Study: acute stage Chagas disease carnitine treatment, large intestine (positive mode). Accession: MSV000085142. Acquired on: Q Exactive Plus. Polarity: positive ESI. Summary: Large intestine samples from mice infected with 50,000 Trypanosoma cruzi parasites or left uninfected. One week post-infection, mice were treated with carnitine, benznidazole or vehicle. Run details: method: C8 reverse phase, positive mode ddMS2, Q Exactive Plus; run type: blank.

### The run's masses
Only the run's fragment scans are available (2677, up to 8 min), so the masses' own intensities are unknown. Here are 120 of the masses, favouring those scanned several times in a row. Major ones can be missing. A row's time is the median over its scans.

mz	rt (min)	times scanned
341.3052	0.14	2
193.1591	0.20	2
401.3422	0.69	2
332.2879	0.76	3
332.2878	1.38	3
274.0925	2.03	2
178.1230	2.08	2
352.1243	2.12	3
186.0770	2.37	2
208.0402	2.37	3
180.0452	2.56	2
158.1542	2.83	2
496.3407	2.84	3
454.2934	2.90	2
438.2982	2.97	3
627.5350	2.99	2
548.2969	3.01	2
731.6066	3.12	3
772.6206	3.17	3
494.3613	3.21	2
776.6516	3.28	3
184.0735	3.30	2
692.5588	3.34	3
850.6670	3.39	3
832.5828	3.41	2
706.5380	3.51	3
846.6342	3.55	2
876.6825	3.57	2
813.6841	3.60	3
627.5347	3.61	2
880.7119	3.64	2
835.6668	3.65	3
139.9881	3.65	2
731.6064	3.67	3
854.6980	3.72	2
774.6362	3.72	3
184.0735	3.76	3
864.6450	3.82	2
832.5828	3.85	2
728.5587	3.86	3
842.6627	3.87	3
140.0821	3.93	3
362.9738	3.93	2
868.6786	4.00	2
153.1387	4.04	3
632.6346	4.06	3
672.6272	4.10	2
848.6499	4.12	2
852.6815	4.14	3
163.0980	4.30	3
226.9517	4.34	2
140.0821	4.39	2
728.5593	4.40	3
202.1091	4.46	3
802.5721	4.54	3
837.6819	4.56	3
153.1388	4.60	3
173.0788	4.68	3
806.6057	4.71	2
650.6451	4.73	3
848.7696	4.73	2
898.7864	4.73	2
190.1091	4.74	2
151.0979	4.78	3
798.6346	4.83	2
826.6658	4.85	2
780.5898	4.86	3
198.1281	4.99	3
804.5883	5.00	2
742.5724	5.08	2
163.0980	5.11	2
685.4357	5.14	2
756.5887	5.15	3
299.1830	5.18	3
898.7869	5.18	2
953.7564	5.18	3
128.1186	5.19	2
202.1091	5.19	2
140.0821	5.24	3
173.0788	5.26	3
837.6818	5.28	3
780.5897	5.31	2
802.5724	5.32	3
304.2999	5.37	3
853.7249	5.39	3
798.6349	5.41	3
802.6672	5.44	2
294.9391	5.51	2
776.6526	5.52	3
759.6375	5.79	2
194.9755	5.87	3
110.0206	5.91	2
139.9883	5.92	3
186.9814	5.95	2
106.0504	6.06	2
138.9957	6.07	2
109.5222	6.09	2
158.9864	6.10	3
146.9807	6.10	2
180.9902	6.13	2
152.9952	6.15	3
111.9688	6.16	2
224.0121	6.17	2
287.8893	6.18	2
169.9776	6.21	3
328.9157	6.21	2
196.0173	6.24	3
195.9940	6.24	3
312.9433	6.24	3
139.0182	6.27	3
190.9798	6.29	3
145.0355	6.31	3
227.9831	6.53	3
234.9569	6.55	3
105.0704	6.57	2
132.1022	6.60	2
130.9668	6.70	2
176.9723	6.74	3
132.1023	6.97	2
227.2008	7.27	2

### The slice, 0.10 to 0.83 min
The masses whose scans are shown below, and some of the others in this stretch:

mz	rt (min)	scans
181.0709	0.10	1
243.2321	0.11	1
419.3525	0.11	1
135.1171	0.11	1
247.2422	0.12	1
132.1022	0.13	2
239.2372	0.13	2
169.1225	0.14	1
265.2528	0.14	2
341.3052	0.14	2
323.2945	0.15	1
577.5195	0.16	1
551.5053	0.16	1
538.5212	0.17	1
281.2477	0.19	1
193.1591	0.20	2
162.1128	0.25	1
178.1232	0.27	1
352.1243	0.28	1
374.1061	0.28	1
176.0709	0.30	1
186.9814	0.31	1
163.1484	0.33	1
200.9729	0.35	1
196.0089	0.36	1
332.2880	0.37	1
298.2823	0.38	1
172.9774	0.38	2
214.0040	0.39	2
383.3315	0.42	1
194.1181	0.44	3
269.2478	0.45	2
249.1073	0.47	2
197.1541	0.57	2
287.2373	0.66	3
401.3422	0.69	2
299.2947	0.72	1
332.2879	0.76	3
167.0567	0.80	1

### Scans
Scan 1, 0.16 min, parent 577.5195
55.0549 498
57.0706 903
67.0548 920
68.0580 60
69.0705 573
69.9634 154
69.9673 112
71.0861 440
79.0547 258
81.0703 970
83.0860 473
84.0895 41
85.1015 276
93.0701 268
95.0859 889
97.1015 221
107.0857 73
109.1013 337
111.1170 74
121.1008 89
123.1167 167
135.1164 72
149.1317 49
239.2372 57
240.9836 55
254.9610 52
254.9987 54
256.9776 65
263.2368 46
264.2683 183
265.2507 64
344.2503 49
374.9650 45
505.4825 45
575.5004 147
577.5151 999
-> Small ions: 123.1167 C9H15+, 111.1170 C8H15+, 109.1013 C8H13+, 107.0857 C8H11+, 97.1015 C7H13+, 95.0859 C7H11+, 93.0701 C7H9+, 85.1015 C6H13+, 83.0860 C6H11+, 81.0703 C6H9+, 79.0547 C6H7+, 71.0861 C5H11+, 69.0705 C5H9+, 67.0548 C5H7+. No formula scored well. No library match.

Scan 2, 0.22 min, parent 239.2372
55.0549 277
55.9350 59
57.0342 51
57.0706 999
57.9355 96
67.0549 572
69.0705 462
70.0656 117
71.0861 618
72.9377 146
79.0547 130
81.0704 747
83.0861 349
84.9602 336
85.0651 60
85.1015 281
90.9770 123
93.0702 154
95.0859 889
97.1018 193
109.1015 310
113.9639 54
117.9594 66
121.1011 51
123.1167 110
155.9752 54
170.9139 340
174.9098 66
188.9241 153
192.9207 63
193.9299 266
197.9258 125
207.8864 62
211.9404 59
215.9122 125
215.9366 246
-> Small ions: 123.1167 C9H15+, 109.1015 C8H13+, 97.1018 C7H13+, 95.0859 C7H11+, 85.1015 C6H13+, 85.0651 C5H9O+, 83.0861 C6H11+, 81.0704 C6H9+, 71.0861 C5H11+, 69.0705 C5H9+, 67.0549 C5H7+. No formula scored well. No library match.

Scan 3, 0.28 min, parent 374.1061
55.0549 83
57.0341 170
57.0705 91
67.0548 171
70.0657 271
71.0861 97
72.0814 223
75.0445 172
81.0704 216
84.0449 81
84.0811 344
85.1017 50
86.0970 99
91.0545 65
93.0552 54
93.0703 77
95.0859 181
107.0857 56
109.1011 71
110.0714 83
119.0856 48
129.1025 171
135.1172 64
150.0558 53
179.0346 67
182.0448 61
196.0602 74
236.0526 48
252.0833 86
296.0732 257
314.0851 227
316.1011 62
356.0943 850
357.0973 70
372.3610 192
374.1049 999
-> Likely formula C13H21NO10 ([M+Na]+, ion C13H21NNaO10+). This scan alone may not settle the call.
Ranked candidates for C13H21NO10 [M+Na]+:
N-Acetyl-9-O-acetylneuraminic acid, CC(=O)NC1C(O)CC(O)(C(=O)O)OC1C(O)C(O)COC(C)=O 0.17
CC(=O)NC1C(OC(C)=O)CC(O)(C(=O)O)OC1C(O)C(O)CO 0.08
CC(=O)N(C(C)=O)C1C(O)CC(O)(C(=O)O)OC1C(O)C(O)CO 0.05
7-O-Acetyl-N-acetylneuraminic acid, CC(=O)NC1C(O)CC(O)(C(=O)O)OC1C(OC(C)=O)C(O)CO 0.03
CC(=O)NC1C(O)CC(O)(C(=O)O)OC1C(O)C(CO)OC(C)=O 0.03
something else 0.64
Fragment ions:
55.0549: C4H7+
57.0341: C3H5O+
57.0705: C4H9+
67.0548: C5H7+
70.0657: C4H8N+
71.0861: C5H11+
72.0814: C4H10N+
75.0445: C3H7O2+
81.0704: C6H9+
84.0449: C4H6NO+
84.0811: C5H10N+
85.1017: C6H13+
86.0970: C5H12N+
91.0545: C7H7+
93.0552: C3H9O3+
93.0703: C7H9+
95.0859: C7H11+
107.0857: C8H11+
109.1011: C8H13+
119.0856: C9H11+
135.1172: C10H15+
150.0558: C8H8NO2+
179.0346: C9H7O4+
182.0448: C8H8NO4+
196.0602: C9H10NO4+
236.0526: C9H11NNaO5+
314.0851: C11H17NNaO8+
316.1011: C11H19NNaO8+
374.1049: C13H21NNaO10+ precursor

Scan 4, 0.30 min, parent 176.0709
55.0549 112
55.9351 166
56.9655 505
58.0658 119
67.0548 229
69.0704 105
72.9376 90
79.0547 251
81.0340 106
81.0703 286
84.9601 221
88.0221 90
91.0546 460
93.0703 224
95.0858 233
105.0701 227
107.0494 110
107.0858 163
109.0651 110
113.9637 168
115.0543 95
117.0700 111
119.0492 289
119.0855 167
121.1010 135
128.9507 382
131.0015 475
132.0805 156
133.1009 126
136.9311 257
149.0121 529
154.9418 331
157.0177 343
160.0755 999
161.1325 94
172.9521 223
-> Ion formula probably C10H10NO2+. This ion alone may not settle the call.

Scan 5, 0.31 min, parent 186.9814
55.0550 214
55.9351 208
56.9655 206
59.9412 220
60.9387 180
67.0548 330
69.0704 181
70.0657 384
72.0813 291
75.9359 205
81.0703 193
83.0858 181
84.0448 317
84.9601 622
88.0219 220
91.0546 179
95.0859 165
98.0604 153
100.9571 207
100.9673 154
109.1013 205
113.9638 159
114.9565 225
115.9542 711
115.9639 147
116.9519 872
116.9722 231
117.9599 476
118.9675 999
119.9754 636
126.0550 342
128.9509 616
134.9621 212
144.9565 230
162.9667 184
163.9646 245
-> Likely inorganic or metal-containing ion.

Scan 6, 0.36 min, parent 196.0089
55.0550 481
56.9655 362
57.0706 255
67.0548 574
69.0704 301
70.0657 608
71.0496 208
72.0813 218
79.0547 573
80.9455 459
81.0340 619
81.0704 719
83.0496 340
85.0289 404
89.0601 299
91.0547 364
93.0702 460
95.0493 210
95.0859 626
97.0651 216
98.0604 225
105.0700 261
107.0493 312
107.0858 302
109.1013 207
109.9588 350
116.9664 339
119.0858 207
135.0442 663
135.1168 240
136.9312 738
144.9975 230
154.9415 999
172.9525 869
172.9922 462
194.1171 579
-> No formula scored well. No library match.

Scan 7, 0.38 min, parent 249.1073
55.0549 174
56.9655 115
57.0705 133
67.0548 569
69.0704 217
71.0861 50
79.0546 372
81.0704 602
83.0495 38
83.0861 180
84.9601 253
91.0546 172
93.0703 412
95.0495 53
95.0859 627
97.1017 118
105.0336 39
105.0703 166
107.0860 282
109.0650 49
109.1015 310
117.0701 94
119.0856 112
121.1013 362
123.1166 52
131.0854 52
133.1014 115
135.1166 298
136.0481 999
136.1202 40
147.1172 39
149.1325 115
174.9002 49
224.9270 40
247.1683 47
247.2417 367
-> [2M+Na]+ of C4H7N3O; best candidate, uncertain: Creatinine, CN1CC(=O)NC1=N. This ion alone may not settle the call.
Fragment ions:
55.0549: C4H7+
57.0705: C4H9+
136.0481: C4H7N3NaO+

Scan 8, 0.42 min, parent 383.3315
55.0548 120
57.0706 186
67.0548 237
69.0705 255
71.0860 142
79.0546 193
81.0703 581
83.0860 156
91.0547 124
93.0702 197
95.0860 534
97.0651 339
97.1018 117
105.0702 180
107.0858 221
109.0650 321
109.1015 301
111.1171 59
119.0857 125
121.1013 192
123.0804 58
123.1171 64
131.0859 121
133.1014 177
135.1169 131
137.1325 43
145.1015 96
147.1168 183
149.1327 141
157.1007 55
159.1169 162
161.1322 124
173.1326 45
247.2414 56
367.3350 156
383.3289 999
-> Formula candidates: C27H43O+, score 0.90. If C27H43O+: assigned ions: 173.1326 C13H17+, 161.1322 C12H17+, 159.1169 C12H15+, 157.1007 C12H13+, 149.1327 C11H17+, 147.1168 C11H15+, 145.1015 C11H13+, 137.1325 C10H17+, 135.1169 C10H15+, 133.1014 C10H13+, 131.0859 C10H11+, 123.1171 C9H15+, 123.0804 C8H11O+, 119.0857 C9H11+, 111.1171 C8H15+, 109.1015 C8H13+, 109.0650 C7H9O+, 107.0858 C8H11+, 105.0702 C8H9+, 97.1018 C7H13+, 97.0651 C6H9O+, 95.0860 C7H11+, 93.0702 C7H9+, 91.0547 C7H7+, 83.0860 C6H11+, 81.0703 C6H9+, 79.0546 C6H7+, 71.0860 C5H11+, 69.0705 C5H9+, 67.0548 C5H7+, 57.0706 C4H9+, 55.0548 C4H7+. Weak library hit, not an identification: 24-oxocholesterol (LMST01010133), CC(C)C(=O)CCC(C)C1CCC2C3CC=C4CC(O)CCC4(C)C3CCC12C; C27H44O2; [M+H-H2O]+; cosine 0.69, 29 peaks.

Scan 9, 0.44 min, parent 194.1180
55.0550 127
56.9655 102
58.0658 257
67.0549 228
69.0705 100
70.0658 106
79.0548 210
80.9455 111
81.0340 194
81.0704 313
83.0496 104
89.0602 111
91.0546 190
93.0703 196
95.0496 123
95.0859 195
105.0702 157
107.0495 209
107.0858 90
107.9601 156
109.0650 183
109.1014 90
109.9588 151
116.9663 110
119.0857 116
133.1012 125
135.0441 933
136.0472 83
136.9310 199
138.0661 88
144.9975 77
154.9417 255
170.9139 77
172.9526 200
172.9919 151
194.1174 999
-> Ion formula probably C11H16NO2+.
Fragment ions:
55.0550: C4H7+
58.0658: C3H8N+
67.0549: C5H7+
69.0705: C5H9+
70.0658: C4H8N+
79.0548: C6H7+
81.0340: C5H5O+
81.0704: C6H9+
83.0496: C5H7O+
91.0546: C7H7+
93.0703: C7H9+
95.0496: C6H7O+
95.0859: C7H11+
105.0702: C8H9+
107.0495: C7H7O+
107.0858: C8H11+
109.0650: C7H9O+
109.1014: C8H13+
119.0857: C9H11+
133.1012: C10H13+
135.0441: C8H7O2+
194.1174: C11H16NO2+ precursor

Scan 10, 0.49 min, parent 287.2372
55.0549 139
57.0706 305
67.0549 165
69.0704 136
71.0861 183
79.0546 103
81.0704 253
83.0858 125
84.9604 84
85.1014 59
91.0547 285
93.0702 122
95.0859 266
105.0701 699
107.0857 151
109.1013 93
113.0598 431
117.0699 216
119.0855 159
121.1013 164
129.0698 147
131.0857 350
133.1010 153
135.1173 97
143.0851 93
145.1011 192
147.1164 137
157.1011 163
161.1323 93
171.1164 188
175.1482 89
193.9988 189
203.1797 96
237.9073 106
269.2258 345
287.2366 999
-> Likely formula C20H32O2 ([M+H-H2O]+, ion C20H31O+).
Fragment ions:
55.0549: C4H7+
57.0706: C4H9+
67.0549: C5H7+
69.0704: C5H9+
71.0861: C5H11+
79.0546: C6H7+
81.0704: C6H9+
83.0858: C6H11+
85.1014: C6H13+
91.0547: C7H7+
93.0702: C7H9+
95.0859: C7H11+
105.0701: C8H9+
107.0857: C8H11+
109.1013: C8H13+
117.0699: C9H9+
119.0855: C9H11+
129.0698: C10H9+
131.0857: C10H11+
133.1010: C10H13+
135.1173: C10H15+
143.0851: C11H11+
145.1011: C11H13+
147.1164: C11H15+
157.1011: C12H13+
161.1323: C12H17+
171.1164: C13H15+
175.1482: C13H19+
203.1797: C15H23+
287.2366: C20H31O+ precursor

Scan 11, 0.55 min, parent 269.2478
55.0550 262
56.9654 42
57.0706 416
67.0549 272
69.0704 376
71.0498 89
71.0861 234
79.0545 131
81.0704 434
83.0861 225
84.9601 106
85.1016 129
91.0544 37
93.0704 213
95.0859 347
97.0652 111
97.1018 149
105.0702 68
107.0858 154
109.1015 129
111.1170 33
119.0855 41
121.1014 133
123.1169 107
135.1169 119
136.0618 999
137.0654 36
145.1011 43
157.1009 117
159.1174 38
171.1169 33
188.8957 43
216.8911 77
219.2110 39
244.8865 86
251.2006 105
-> The ion is C17H33O2+.
Fragment ions:
55.0550: C4H7+
57.0706: C4H9+
67.0549: C5H7+
69.0704: C5H9+
71.0498: C4H7O+
71.0861: C5H11+
79.0545: C6H7+
81.0704: C6H9+
83.0861: C6H11+
85.1016: C6H13+
93.0704: C7H9+
95.0859: C7H11+
97.0652: C6H9O+
97.1018: C7H13+
105.0702: C8H9+
107.0858: C8H11+
109.1015: C8H13+
119.0855: C9H11+
123.1169: C9H15+
135.1169: C10H15+

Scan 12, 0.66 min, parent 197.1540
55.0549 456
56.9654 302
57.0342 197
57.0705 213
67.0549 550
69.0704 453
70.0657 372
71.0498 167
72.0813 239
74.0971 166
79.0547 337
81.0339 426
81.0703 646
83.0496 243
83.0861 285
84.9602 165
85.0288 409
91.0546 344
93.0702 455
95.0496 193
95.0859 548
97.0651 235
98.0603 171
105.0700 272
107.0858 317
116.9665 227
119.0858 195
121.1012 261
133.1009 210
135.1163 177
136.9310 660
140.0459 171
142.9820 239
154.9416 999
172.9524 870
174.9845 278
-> Small ions: 107.0858 C8H11+, 97.0651 C6H9O+, 95.0859 C7H11+, 95.0496 C6H7O+, 93.0702 C7H9+, 85.0288 C4H5O2+, 83.0861 C6H11+, 83.0496 C5H7O+, 81.0703 C6H9+, 81.0339 C5H5O+, 79.0547 C6H7+, 69.0704 C5H9+, 67.0549 C5H7+. No formula scored well. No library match.

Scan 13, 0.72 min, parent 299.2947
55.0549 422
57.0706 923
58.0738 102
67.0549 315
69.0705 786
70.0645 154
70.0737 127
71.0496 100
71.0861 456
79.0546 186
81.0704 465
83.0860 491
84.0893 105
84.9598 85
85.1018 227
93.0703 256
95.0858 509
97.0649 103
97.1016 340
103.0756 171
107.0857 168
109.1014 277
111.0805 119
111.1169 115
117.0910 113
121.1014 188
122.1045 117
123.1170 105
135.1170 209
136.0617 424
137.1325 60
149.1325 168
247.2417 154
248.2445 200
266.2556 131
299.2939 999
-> Small ions: 117.0910 C6H13O2+, 111.1169 C8H15+, 103.0756 C5H11O2+, 97.1016 C7H13+, 97.0649 C6H9O+, 95.0858 C7H11+, 93.0703 C7H9+, 85.1018 C6H13+, 83.0860 C6H11+, 81.0704 C6H9+, 79.0546 C6H7+, 71.0861 C5H11+, 71.0496 C4H7O+, 69.0705 C5H9+, 67.0549 C5H7+. No formula scored well. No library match.

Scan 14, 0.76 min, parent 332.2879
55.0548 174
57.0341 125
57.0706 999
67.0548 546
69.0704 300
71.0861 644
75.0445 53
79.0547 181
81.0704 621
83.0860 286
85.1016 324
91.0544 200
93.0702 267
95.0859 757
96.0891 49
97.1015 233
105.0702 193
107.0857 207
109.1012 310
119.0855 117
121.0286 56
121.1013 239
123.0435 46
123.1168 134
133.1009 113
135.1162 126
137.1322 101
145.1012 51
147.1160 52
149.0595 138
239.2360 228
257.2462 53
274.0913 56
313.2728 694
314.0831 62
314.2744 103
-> A weak lead: MG 16:0, C19H38O4, [M+H]+. The selected precursor is its M+1 isotope peak.

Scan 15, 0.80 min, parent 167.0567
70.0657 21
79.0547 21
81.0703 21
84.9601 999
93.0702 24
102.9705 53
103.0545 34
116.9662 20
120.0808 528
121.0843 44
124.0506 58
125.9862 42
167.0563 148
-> Ion formula probably C6H7N4O2+. This spectrum alone may not be enough to confirm it. Much of the strong signal is not assigned to this ion.

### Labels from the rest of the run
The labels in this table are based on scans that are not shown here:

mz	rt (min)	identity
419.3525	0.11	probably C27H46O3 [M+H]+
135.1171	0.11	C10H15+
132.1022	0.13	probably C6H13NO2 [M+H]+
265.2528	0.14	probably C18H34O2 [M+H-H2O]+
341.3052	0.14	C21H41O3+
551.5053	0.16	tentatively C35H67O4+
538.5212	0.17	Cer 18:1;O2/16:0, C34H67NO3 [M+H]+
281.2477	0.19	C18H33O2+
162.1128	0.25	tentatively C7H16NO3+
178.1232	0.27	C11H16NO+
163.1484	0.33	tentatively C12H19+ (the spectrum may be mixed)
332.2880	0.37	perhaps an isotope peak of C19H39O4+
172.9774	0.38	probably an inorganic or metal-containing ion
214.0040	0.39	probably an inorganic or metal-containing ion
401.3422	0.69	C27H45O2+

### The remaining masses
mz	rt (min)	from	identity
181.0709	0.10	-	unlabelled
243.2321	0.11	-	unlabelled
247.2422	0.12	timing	probably [M+H-2H2O]+ of the molecule that gives 265.2528 (C18H34O2)
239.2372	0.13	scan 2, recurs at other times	unlabelled (perhaps background, or a peak's tail)
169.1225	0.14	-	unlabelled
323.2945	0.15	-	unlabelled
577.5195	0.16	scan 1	unlabelled
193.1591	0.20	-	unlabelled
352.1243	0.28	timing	probably [M+H]+ of the molecule that gives 374.1061 (C13H21NO10)
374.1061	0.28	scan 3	probably C13H21NO10 [M+Na]+
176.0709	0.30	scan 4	tentatively C10H10NO2+
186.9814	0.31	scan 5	probably an inorganic or metal-containing ion
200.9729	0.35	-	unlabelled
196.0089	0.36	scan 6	unlabelled
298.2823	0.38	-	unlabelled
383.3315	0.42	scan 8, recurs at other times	unlabelled (perhaps background, or a peak's tail)
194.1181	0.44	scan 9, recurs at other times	tentatively C11H16NO2+ (perhaps background, or a peak's tail)
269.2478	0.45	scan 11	C17H33O2+
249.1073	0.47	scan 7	tentatively Creatinine, C4H7N3O [2M+Na]+
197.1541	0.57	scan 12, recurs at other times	unlabelled (perhaps background, or a peak's tail)
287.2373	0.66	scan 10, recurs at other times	probably C20H32O2 [M+H-H2O]+ (perhaps background, or a peak's tail)
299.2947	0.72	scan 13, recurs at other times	unlabelled (perhaps background, or a peak's tail)
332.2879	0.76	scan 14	perhaps an isotope peak of C19H39O4+
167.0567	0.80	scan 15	tentatively C6H7N4O2+ (the spectrum may be mixed)

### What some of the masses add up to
- At 0.14 min, 2 masses probably come from one molecule, C18H34O2: 265.2528 [M+H-H2O]+ and 247.2422 [M+H-2H2O]+.
- At 0.28 min, 2 masses probably come from one molecule, C13H21NO10: 374.1061 [M+Na]+ and 352.1243 [M+H]+.